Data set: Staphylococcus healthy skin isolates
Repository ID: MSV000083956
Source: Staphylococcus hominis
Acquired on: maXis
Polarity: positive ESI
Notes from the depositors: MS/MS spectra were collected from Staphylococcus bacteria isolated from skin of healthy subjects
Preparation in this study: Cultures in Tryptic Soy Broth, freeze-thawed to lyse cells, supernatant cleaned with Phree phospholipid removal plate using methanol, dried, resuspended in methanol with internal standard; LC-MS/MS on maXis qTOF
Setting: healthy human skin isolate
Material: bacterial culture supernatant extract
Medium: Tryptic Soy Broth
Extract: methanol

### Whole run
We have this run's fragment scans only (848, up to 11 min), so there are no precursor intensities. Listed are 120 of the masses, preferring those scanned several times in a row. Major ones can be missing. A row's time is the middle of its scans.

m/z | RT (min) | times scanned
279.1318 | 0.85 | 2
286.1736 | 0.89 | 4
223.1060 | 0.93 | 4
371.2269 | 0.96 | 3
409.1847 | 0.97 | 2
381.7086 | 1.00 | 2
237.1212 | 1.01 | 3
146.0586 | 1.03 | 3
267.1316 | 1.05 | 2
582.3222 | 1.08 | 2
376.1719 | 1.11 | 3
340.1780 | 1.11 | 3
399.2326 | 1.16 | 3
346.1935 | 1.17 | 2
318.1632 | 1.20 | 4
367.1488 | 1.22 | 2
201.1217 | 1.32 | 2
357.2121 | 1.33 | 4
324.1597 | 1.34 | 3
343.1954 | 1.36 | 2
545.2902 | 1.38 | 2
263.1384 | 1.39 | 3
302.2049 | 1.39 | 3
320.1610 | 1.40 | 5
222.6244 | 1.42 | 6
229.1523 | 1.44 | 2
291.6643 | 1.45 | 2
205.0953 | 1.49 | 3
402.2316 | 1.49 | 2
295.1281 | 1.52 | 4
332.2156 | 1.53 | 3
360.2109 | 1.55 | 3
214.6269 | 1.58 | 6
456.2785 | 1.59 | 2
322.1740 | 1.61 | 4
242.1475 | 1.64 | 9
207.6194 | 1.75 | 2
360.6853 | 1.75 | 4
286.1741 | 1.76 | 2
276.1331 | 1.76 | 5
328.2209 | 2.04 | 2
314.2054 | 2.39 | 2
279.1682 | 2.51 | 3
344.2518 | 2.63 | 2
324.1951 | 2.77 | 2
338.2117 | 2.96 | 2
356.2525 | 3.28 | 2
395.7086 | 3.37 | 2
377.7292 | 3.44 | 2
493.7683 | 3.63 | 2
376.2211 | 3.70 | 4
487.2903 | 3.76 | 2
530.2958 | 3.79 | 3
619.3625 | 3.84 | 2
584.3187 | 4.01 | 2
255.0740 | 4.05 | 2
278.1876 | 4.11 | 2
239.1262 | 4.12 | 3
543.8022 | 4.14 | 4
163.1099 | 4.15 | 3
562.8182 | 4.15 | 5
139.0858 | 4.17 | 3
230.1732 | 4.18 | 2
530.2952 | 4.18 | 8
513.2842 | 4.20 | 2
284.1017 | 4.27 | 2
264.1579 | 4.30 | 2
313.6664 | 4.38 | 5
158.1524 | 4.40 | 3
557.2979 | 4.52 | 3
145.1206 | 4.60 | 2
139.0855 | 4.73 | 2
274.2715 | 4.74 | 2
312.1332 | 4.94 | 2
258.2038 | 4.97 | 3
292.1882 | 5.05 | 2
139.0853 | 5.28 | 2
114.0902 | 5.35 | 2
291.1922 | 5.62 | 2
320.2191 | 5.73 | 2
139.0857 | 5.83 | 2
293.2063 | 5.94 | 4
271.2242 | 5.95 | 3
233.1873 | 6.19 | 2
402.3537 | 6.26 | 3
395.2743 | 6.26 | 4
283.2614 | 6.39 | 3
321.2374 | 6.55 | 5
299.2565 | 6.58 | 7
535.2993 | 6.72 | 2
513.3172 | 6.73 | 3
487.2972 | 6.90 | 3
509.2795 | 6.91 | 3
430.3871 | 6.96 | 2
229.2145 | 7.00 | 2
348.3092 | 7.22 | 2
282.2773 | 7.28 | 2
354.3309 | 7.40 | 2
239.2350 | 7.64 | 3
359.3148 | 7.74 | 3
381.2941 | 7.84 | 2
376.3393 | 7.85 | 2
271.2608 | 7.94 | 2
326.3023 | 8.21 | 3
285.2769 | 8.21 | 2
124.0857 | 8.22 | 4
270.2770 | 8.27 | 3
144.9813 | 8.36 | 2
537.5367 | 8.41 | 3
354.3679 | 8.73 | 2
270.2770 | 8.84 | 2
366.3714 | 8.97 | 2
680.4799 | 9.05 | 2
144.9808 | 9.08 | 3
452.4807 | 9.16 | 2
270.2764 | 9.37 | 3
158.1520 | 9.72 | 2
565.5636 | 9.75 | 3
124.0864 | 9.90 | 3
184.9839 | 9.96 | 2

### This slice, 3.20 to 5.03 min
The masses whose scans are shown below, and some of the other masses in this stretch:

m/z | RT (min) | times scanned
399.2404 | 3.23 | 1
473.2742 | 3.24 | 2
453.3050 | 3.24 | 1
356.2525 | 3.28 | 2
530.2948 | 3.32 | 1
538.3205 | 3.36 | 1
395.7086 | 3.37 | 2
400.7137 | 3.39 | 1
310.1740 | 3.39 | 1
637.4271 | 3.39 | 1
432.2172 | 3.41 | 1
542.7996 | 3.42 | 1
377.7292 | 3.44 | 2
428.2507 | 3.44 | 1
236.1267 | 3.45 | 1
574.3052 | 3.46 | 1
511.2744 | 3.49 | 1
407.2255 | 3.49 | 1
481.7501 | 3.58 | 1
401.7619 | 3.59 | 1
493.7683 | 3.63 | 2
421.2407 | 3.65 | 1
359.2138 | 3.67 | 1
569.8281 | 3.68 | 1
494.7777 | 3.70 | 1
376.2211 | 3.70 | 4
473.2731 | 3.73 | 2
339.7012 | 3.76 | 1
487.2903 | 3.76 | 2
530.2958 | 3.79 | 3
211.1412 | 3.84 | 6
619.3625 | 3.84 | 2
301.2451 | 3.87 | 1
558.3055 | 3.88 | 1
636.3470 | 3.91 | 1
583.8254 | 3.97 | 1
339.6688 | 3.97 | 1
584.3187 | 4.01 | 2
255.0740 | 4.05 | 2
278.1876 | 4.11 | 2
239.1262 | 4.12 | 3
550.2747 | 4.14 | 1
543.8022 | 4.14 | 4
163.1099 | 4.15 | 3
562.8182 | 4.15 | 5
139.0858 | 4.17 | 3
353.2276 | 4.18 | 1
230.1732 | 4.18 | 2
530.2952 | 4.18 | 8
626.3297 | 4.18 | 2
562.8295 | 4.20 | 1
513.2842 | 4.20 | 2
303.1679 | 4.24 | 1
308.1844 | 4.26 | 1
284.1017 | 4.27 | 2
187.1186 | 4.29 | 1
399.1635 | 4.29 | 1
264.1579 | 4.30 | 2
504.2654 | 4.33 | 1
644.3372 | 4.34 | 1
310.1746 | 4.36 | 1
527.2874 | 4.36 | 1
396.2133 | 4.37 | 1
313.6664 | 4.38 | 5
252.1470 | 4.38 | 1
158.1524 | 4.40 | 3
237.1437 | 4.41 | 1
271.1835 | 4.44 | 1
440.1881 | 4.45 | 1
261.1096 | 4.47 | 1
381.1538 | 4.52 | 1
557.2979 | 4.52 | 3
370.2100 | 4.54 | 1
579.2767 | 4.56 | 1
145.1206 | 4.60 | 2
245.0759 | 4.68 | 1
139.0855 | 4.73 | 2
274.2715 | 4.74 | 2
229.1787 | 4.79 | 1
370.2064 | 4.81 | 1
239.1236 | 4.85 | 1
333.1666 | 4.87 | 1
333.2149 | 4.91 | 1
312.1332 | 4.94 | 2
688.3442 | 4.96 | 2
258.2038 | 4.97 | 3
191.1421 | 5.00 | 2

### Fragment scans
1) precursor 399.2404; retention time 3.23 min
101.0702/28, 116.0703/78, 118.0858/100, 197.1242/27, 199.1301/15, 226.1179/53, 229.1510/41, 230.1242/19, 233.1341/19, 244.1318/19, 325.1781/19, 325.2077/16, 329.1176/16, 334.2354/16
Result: Fragments with one fitting formula: 118.0858 C5H12NO2+, 116.0703 C5H10NO2+, 101.0702 C4H9N2O+.

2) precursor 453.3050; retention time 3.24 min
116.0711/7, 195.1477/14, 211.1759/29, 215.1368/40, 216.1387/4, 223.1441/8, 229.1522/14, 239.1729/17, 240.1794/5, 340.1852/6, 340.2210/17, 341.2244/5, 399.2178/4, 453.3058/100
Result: Ion formula probably C23H41N4O5+. Confidence 0.81.
Assigned peaks:
- 116.0711: C5H10NO2+
- 195.1477: C11H19N2O+
- 215.1368: C10H19N2O3+
- 223.1441: C12H19N2O2+
- 229.1522: C11H21N2O3+
- 340.1852: C16H26N3O5+
- 340.2210: C17H30N3O4+
- 453.3058: precursor

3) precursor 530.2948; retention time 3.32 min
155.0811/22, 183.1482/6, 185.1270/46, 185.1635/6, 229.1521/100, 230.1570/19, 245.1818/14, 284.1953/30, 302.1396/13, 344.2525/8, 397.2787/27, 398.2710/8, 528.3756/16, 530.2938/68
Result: Ion C27H40N5O6+, likely [M+H]+ of C27H39N5O6; structure open. Confidence 0.95. Class: Polypeptides.
Assigned peaks:
- 155.0811: C7H11N2O2+
- 183.1482: C10H19N2O+
- 185.1635: C10H21N2O+
- 229.1521: C11H21N2O3+
- 302.1396: C17H20NO4+
- 344.2525: C17H34N3O4+
- 530.2938: precursor
Ranked candidates for C27H39N5O6 [M+H]+:
- CC(C)CC(NC(=O)C1CCCN1C(=O)C(Cc1ccccc1)NC(=O)C1CCCN1C(=O)CN)C(=O)O: 16%
- CCC(C)C(NC(=O)C1CCCN1C(=O)C(Cc1ccccc1)NC(=O)C1CCCN1C(=O)CN)C(=O)O: 13%
- something else: 71%

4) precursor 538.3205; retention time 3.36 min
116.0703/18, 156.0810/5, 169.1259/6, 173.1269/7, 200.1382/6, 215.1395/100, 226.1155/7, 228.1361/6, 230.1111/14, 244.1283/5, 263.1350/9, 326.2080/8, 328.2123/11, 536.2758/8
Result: Fragments with one fitting formula: 156.0810 C11H10N+, 116.0703 C5H10NO2+.

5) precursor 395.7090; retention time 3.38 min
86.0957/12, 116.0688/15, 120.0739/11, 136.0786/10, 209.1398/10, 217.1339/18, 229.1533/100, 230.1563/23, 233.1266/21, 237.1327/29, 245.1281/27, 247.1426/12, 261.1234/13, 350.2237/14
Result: Fragments with one fitting formula: 116.0688 C5H10NO2+, 86.0957 C5H12N+.

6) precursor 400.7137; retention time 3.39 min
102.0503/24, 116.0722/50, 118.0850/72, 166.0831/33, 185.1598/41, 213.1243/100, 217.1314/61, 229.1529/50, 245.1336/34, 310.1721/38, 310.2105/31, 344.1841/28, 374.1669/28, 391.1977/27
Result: Fragments with one fitting formula: 118.0850 C5H12NO2+, 116.0722 C5H10NO2+.

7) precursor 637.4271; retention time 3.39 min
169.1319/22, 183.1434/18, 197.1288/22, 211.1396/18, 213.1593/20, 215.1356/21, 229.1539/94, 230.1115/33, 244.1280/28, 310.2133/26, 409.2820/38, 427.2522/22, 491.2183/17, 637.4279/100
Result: Ion C32H57N6O7+, likely [M+H]+ of C32H56N6O7; structure open. A better scan would help confirm this. Confidence 0.76.
Assigned peaks:
- 197.1288: C10H17N2O2+
- 211.1396: C6H19N4O4+
- 213.1593: C11H21N2O2+
- 229.1539: C11H21N2O3+
- 244.1280: C10H18N3O4+
- 409.2820: C21H37N4O4+
- 427.2522: C20H35N4O6+
- 637.4279: precursor

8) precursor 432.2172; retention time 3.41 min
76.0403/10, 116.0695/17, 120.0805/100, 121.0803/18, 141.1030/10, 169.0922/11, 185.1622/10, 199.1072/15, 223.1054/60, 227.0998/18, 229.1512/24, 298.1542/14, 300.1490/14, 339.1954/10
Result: Fragments with one fitting formula: 116.0695 C5H10NO2+, 76.0403 C2H6NO2+.

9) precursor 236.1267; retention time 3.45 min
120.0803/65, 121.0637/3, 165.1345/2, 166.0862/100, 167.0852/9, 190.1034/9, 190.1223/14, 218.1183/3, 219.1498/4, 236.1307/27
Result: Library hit: Phe-C4:0; C13H17NO3; [M+H]+; CCCC(=O)NC(Cc1ccccc1)C(=O)O.
Assigned peaks:
- 120.0803: C8H10N+ phenylalanine immonium
- 166.0862: C9H12NO2+ (*NC(Cc1ccccc1)C(=O)O)
- 190.1223: C12H16NO+ (loss of CH2O2)

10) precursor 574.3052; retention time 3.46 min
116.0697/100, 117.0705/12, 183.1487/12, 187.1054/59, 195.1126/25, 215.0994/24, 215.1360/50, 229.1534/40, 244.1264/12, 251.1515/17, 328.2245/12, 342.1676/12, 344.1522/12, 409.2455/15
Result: Fragments with one fitting formula: 116.0697 C5H10NO2+.

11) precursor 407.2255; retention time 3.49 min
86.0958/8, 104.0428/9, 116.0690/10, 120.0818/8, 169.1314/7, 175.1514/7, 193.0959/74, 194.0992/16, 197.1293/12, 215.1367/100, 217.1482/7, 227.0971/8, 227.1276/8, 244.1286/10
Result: Fragments with one fitting formula: 116.0690 C5H10NO2+, 86.0958 C5H12N+.

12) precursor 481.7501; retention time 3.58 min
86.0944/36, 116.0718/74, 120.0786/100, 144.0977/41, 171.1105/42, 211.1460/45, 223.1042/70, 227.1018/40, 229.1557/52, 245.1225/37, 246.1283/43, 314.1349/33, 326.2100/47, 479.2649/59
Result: Fragments with one fitting formula: 116.0718 C5H10NO2+, 86.0944 C5H12N+. Commonly read as 86.0944 (leucine or isoleucine immonium), though other structures fit.

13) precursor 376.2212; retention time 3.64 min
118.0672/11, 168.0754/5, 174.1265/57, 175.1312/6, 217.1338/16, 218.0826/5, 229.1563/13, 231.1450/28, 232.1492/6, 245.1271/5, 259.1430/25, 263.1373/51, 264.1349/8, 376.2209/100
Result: Ion formula probably C20H30N3O4+. Confidence 0.86. Class: Carboxylic acids and derivatives. A better scan would help confirm this.
Assigned peaks:
- 168.0754: C7H10N3O2+
- 174.1265: C12H16N+
- 217.1338: C13H17N2O+
- 218.0826: C12H12NO3+
- 245.1271: C14H17N2O2+
- 259.1430: C15H19N2O2+
- 263.1373: C14H19N2O3+
- 376.2209: precursor

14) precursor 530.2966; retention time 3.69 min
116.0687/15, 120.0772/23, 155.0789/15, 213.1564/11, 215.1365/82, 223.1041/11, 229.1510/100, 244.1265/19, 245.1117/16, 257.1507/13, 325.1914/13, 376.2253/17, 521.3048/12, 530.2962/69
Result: Fragments with one fitting formula: 116.0687 C5H10NO2+.

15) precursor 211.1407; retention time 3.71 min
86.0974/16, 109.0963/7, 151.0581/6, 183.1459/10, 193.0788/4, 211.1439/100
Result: Neutral losses: CO to 183.1459. Fragments with one fitting formula: 86.0974 C5H12N+. Commonly read as 86.0974 (leucine or isoleucine immonium), though other structures fit.

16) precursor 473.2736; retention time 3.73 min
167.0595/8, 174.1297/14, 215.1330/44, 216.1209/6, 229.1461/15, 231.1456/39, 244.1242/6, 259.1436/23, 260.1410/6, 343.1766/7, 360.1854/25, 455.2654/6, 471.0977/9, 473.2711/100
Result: Ion formula probably C25H37N4O5+. A better scan would help confirm this. Confidence 0.76.
Assigned peaks:
- 167.0595: C11H7N2+
- 229.1461: C13H17N4+
- 231.1456: C9H19N4O3+
- 259.1436: C15H19N2O2+
- 455.2654: C25H35N4O4+ (loss of H2O)
- 473.2711: precursor

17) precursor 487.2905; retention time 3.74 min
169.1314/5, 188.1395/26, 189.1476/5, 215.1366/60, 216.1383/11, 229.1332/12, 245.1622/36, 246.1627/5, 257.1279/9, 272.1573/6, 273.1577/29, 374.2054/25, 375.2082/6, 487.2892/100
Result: Ion C26H39N4O5+, likely [M+H]+ of C26H38N4O5; structure open. Confidence 0.75.
Assigned peaks:
- 169.1314: C9H17N2O+
- 188.1395: C8H18N3O2+
- 189.1476: C10H21O3+
- 215.1366: C10H19N2O3+
- 229.1332: C14H17N2O+
- 257.1279: C15H17N2O2+
- 272.1573: C12H22N3O4+
- 374.2054: C20H28N3O4+
- 487.2892: precursor

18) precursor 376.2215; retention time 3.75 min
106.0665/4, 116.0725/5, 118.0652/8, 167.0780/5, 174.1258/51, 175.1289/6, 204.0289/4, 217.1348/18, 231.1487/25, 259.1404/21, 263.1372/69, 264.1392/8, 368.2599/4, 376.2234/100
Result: Ion formula probably C20H30N3O4+. Confidence 0.88. Class: Carboxylic acids and derivatives.
Assigned peaks:
- 106.0665: C7H8N+
- 118.0652: C8H8N+
- 174.1258: C12H16N+
- 204.0289: C10H6NO4+
- 217.1348: C13H17N2O+
- 231.1487: C14H19N2O+
- 263.1372: C14H19N2O3+
- 376.2234: precursor

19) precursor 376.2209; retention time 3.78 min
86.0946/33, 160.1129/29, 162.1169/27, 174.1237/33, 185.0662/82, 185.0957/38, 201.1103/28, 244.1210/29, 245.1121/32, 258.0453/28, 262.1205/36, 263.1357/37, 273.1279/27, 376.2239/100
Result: Ion formula probably C20H30N3O4+. Confidence 0.86. Class: Carboxylic acids and derivatives. A better scan would help confirm this.
Assigned peaks:
- 86.0946: C5H12N+
- 160.1129: C11H14N+
- 174.1237: C7H16N3O2+
- 185.0957: C13H13O+
- 263.1357: C14H19N2O3+
- 376.2239: precursor

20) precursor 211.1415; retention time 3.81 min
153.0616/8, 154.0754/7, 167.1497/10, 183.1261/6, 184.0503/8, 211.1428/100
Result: Ion formula probably C11H19N2O2+. A better scan would help confirm this.

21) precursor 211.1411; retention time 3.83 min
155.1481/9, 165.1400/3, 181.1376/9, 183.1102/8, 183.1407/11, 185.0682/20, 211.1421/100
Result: Ion formula probably C11H19N2O2+. A better scan would help confirm this.

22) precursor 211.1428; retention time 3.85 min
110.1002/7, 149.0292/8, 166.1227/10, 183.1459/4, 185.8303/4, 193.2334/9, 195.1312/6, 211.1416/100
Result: Composition C11H19N2O2+; not identified further. A better scan would help confirm this.

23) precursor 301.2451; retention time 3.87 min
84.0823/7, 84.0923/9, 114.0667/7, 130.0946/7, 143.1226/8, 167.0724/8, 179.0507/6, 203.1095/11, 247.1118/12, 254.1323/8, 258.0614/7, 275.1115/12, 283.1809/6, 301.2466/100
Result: Ion formula probably C16H33N2O3+. A better scan would help confirm this.

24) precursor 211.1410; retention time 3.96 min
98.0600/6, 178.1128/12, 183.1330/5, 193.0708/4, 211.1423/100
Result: Ion formula probably C11H19N2O2+. A better scan would help confirm this.

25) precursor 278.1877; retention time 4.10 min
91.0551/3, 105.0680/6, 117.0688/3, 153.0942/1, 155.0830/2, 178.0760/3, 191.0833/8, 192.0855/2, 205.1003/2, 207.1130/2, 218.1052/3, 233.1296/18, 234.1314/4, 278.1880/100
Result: Composition C20H24N+; not identified further. Confidence 1.00. Class: Dibenzocycloheptenes.
Assigned peaks:
- 91.0551: C7H7+
- 105.0680: C8H9+
- 117.0688: C9H9+
- 191.0833: C15H11+ (loss of C5H13N)
- 205.1003: C16H13+ (loss of C4H11N)
- 233.1296: C18H17+ (loss of C2H7N)
- 278.1880: precursor

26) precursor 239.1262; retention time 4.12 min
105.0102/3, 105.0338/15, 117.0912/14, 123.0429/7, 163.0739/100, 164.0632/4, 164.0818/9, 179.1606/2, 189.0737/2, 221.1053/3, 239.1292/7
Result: Ion C13H19O4+, likely [M+H]+ of C13H18O4; structure open. Confidence 0.97. Class: Benzene and substituted derivatives.
Assigned peaks:
- 105.0338: C7H5O+
- 117.0912: C6H13O2+
- 123.0429: C7H7O2+
- 163.0739: C10H11O2+ (loss of C3H8O2)
- 239.1292: precursor

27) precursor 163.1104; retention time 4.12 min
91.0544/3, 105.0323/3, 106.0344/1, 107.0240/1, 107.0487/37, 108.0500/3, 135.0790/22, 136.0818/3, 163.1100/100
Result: Composition C11H15O+; not identified further. Confidence 1.00.
Assigned peaks:
- 91.0544: C7H7+ (loss of C4H8O)
- 105.0323: C7H5O+ (loss of C4H10)
- 107.0487: C7H7O+ (loss of C4H8)
- 135.0790: C9H11O+ (loss of C2H4)
- 163.1100: precursor
Ranked candidates for C11H16O2 [M+H-H2O]+:
- 1-(4-ethoxyphenyl)propan-1-ol, CCOc1ccc(C(O)CC)cc1: 18%
- something else: 82%

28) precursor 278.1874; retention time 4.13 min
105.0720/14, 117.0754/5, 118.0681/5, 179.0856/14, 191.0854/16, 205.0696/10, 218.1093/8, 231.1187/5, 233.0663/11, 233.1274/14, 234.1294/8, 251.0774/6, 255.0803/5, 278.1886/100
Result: Ion formula probably C20H24N+.

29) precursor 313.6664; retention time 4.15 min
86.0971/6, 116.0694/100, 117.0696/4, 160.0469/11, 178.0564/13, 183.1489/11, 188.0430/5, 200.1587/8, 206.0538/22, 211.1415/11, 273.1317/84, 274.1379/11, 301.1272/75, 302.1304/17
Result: Fragments with one fitting formula: 86.0971 C5H12N+.

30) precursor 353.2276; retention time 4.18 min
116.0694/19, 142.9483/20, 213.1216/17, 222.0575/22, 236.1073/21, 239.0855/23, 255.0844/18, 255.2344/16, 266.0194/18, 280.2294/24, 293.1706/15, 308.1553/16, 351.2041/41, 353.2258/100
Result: Fragments with one fitting formula: 116.0694 C5H10NO2+.

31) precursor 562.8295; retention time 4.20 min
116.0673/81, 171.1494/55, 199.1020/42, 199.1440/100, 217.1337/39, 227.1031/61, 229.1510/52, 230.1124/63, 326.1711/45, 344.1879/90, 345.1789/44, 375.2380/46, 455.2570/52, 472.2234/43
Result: No annotation.

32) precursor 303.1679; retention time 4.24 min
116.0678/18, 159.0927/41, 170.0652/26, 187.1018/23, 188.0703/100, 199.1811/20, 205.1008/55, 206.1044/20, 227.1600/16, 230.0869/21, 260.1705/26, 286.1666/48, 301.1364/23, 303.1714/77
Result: Ion C17H23N2O3+, likely [M+H]+ of C17H22N2O3; structure open. Confidence 0.77.
Assigned peaks:
- 159.0927: C10H11N2+
- 188.0703: C11H10NO2+
- 205.1008: C16H13+
- 303.1714: precursor
Ranked candidates for C17H22N2O3 [M+H]+:
- 2-(hexanoylamino)-3-(1H-indol-3-yl)propanoic acid, CCCCCC(=O)NC(Cc1c[nH]c2ccccc12)C(=O)O (in silico): 15%
- something else: 85%

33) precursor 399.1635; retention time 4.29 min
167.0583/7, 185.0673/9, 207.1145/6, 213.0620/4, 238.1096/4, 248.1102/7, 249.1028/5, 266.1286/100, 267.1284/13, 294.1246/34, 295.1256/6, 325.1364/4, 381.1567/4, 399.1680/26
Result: Ion C20H23N4O5+, likely [M+H]+ of C20H22N4O5; structure open. Confidence 0.92.
Assigned peaks:
- 167.0583: C11H7N2+
- 185.0673: C6H9N4O3+
- 249.1028: C16H13N2O+
- 266.1286: C16H16N3O+
- 294.1246: C17H16N3O2+
- 381.1567: C20H21N4O4+ (loss of H2O)
- 399.1680: precursor
Ranked candidates for C20H22N4O5 [M+H]+:
- CC(C)C(NC(=O)c1cc2c(cn1)[nH]c1ccccc12)C(=O)NC(CO)C(=O)O (in silico): 22%
- something else: 78%

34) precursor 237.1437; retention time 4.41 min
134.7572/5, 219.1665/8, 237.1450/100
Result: Ion formula probably C12H22NaO3+. This ion alone may not settle the call.

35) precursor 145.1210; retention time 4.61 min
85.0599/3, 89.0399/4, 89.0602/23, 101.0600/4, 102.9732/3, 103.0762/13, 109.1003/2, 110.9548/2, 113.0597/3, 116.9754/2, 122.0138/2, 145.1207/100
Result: Ion C8H17O2+, likely [M+H]+ of C8H16O2; structure open. Confidence 0.96. Class: Fatty Acyls.
Assigned peaks:
- 101.0600: C5H9O2+ (loss of C3H8)
- 103.0762: C5H11O2+ (loss of C3H6)
- 109.1003: C8H13+ (loss of 2 H2O)
- 145.1207: precursor
Ranked candidates for C8H16O2 [M+H]+:
- octanoate, CCCCCCCC(=O)O: 52%
- Methyl heptanoate, CCCCCCC(=O)OC: 10%
- 6-Methylheptanoic acid, CC(C)CCCCC(=O)O: 5%
- 2-Methylheptanoic acid, CCCCCC(C)C(=O)O: 5%
- 5-Methylheptanoic acid, CCC(C)CCCC(=O)O: 3%
- something else: 25%

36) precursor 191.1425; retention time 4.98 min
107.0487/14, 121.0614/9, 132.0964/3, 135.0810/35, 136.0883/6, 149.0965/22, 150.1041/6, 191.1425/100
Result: Composition C13H19O+; not identified further. Confidence 1.00.
Assigned peaks:
- 107.0487: C7H7O+ (loss of C6H12)
- 135.0810: C9H11O+ (loss of C4H8)
- 149.0965: C10H13O+ (loss of C3H6)
- 191.1425: precursor

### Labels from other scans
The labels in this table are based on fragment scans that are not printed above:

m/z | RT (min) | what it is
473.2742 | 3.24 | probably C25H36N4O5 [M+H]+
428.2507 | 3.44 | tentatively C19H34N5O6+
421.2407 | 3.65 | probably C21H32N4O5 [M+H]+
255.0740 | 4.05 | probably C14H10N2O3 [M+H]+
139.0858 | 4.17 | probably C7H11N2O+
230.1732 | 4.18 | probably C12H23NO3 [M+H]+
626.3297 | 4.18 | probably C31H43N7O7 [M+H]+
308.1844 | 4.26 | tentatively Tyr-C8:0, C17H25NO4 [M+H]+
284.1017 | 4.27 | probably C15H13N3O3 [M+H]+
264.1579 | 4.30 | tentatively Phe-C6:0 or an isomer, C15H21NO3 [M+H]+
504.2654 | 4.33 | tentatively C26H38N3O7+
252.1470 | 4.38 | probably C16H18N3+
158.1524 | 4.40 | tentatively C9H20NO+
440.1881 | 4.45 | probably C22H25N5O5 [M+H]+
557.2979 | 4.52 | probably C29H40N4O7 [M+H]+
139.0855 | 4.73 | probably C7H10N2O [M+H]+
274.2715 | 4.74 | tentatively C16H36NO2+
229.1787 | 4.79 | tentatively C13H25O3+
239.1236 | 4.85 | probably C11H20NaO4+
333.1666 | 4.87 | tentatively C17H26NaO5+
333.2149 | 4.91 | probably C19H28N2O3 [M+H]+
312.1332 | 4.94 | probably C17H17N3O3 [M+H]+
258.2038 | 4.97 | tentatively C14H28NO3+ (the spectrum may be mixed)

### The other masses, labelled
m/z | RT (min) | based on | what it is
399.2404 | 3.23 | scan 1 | not assigned
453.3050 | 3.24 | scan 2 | tentatively C23H41N4O5+
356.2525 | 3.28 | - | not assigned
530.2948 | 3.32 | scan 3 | probably C27H39N5O6 [M+H]+
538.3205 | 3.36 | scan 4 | not assigned
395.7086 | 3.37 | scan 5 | not assigned
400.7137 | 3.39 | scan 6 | not assigned
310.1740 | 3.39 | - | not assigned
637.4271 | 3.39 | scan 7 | probably C32H56N6O7 [M+H]+
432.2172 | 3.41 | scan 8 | not assigned
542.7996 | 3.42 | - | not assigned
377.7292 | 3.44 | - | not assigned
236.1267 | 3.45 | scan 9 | putatively Phe-C4:0, C13H17NO3 [M+H]+
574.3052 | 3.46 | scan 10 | not assigned
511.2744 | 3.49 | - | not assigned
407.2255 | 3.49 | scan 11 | not assigned
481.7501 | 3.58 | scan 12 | not assigned
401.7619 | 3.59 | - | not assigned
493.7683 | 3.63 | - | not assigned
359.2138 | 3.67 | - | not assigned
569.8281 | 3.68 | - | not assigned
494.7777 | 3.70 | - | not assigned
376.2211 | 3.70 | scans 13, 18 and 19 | tentatively C20H30N3O4+
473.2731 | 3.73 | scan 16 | tentatively C25H37N4O5+
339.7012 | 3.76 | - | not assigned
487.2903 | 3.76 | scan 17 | probably C26H38N4O5 [M+H]+
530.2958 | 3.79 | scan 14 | not assigned
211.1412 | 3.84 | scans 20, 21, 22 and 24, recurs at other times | tentatively C11H19N2O2+ (perhaps background, or a peak's tail)
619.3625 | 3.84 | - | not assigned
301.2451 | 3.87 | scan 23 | tentatively C16H33N2O3+
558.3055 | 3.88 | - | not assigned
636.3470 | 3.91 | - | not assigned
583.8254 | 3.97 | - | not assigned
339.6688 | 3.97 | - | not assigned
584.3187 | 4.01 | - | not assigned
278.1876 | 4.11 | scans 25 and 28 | C20H24N+
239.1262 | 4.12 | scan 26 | probably C13H18O4 [M+H]+
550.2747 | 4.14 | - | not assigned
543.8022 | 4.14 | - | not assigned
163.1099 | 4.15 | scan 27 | C11H15O+
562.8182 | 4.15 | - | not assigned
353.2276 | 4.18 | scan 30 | not assigned
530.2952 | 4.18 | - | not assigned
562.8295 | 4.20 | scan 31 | not assigned
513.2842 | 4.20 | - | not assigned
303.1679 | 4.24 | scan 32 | probably C17H22N2O3 [M+H]+
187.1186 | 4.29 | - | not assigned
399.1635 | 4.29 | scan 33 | probably C20H22N4O5 [M+H]+
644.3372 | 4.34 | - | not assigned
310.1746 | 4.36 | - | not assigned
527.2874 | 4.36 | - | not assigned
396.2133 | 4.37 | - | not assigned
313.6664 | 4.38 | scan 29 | not assigned
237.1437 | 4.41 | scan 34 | tentatively C12H22NaO3+
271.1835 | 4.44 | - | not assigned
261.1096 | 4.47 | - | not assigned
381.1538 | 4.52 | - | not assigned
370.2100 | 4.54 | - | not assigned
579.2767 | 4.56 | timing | probably [M+Na]+ of the molecule that gives 557.2979 (C29H40N4O7)
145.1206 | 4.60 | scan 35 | probably C8H16O2 [M+H]+
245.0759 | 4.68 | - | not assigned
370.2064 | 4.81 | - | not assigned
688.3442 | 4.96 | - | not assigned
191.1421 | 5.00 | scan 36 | C13H19O+

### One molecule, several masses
- At 4.52 min, 2 masses probably come from one molecule, C29H40N4O7: 557.2979 [M+H]+ and 579.2767 [M+Na]+.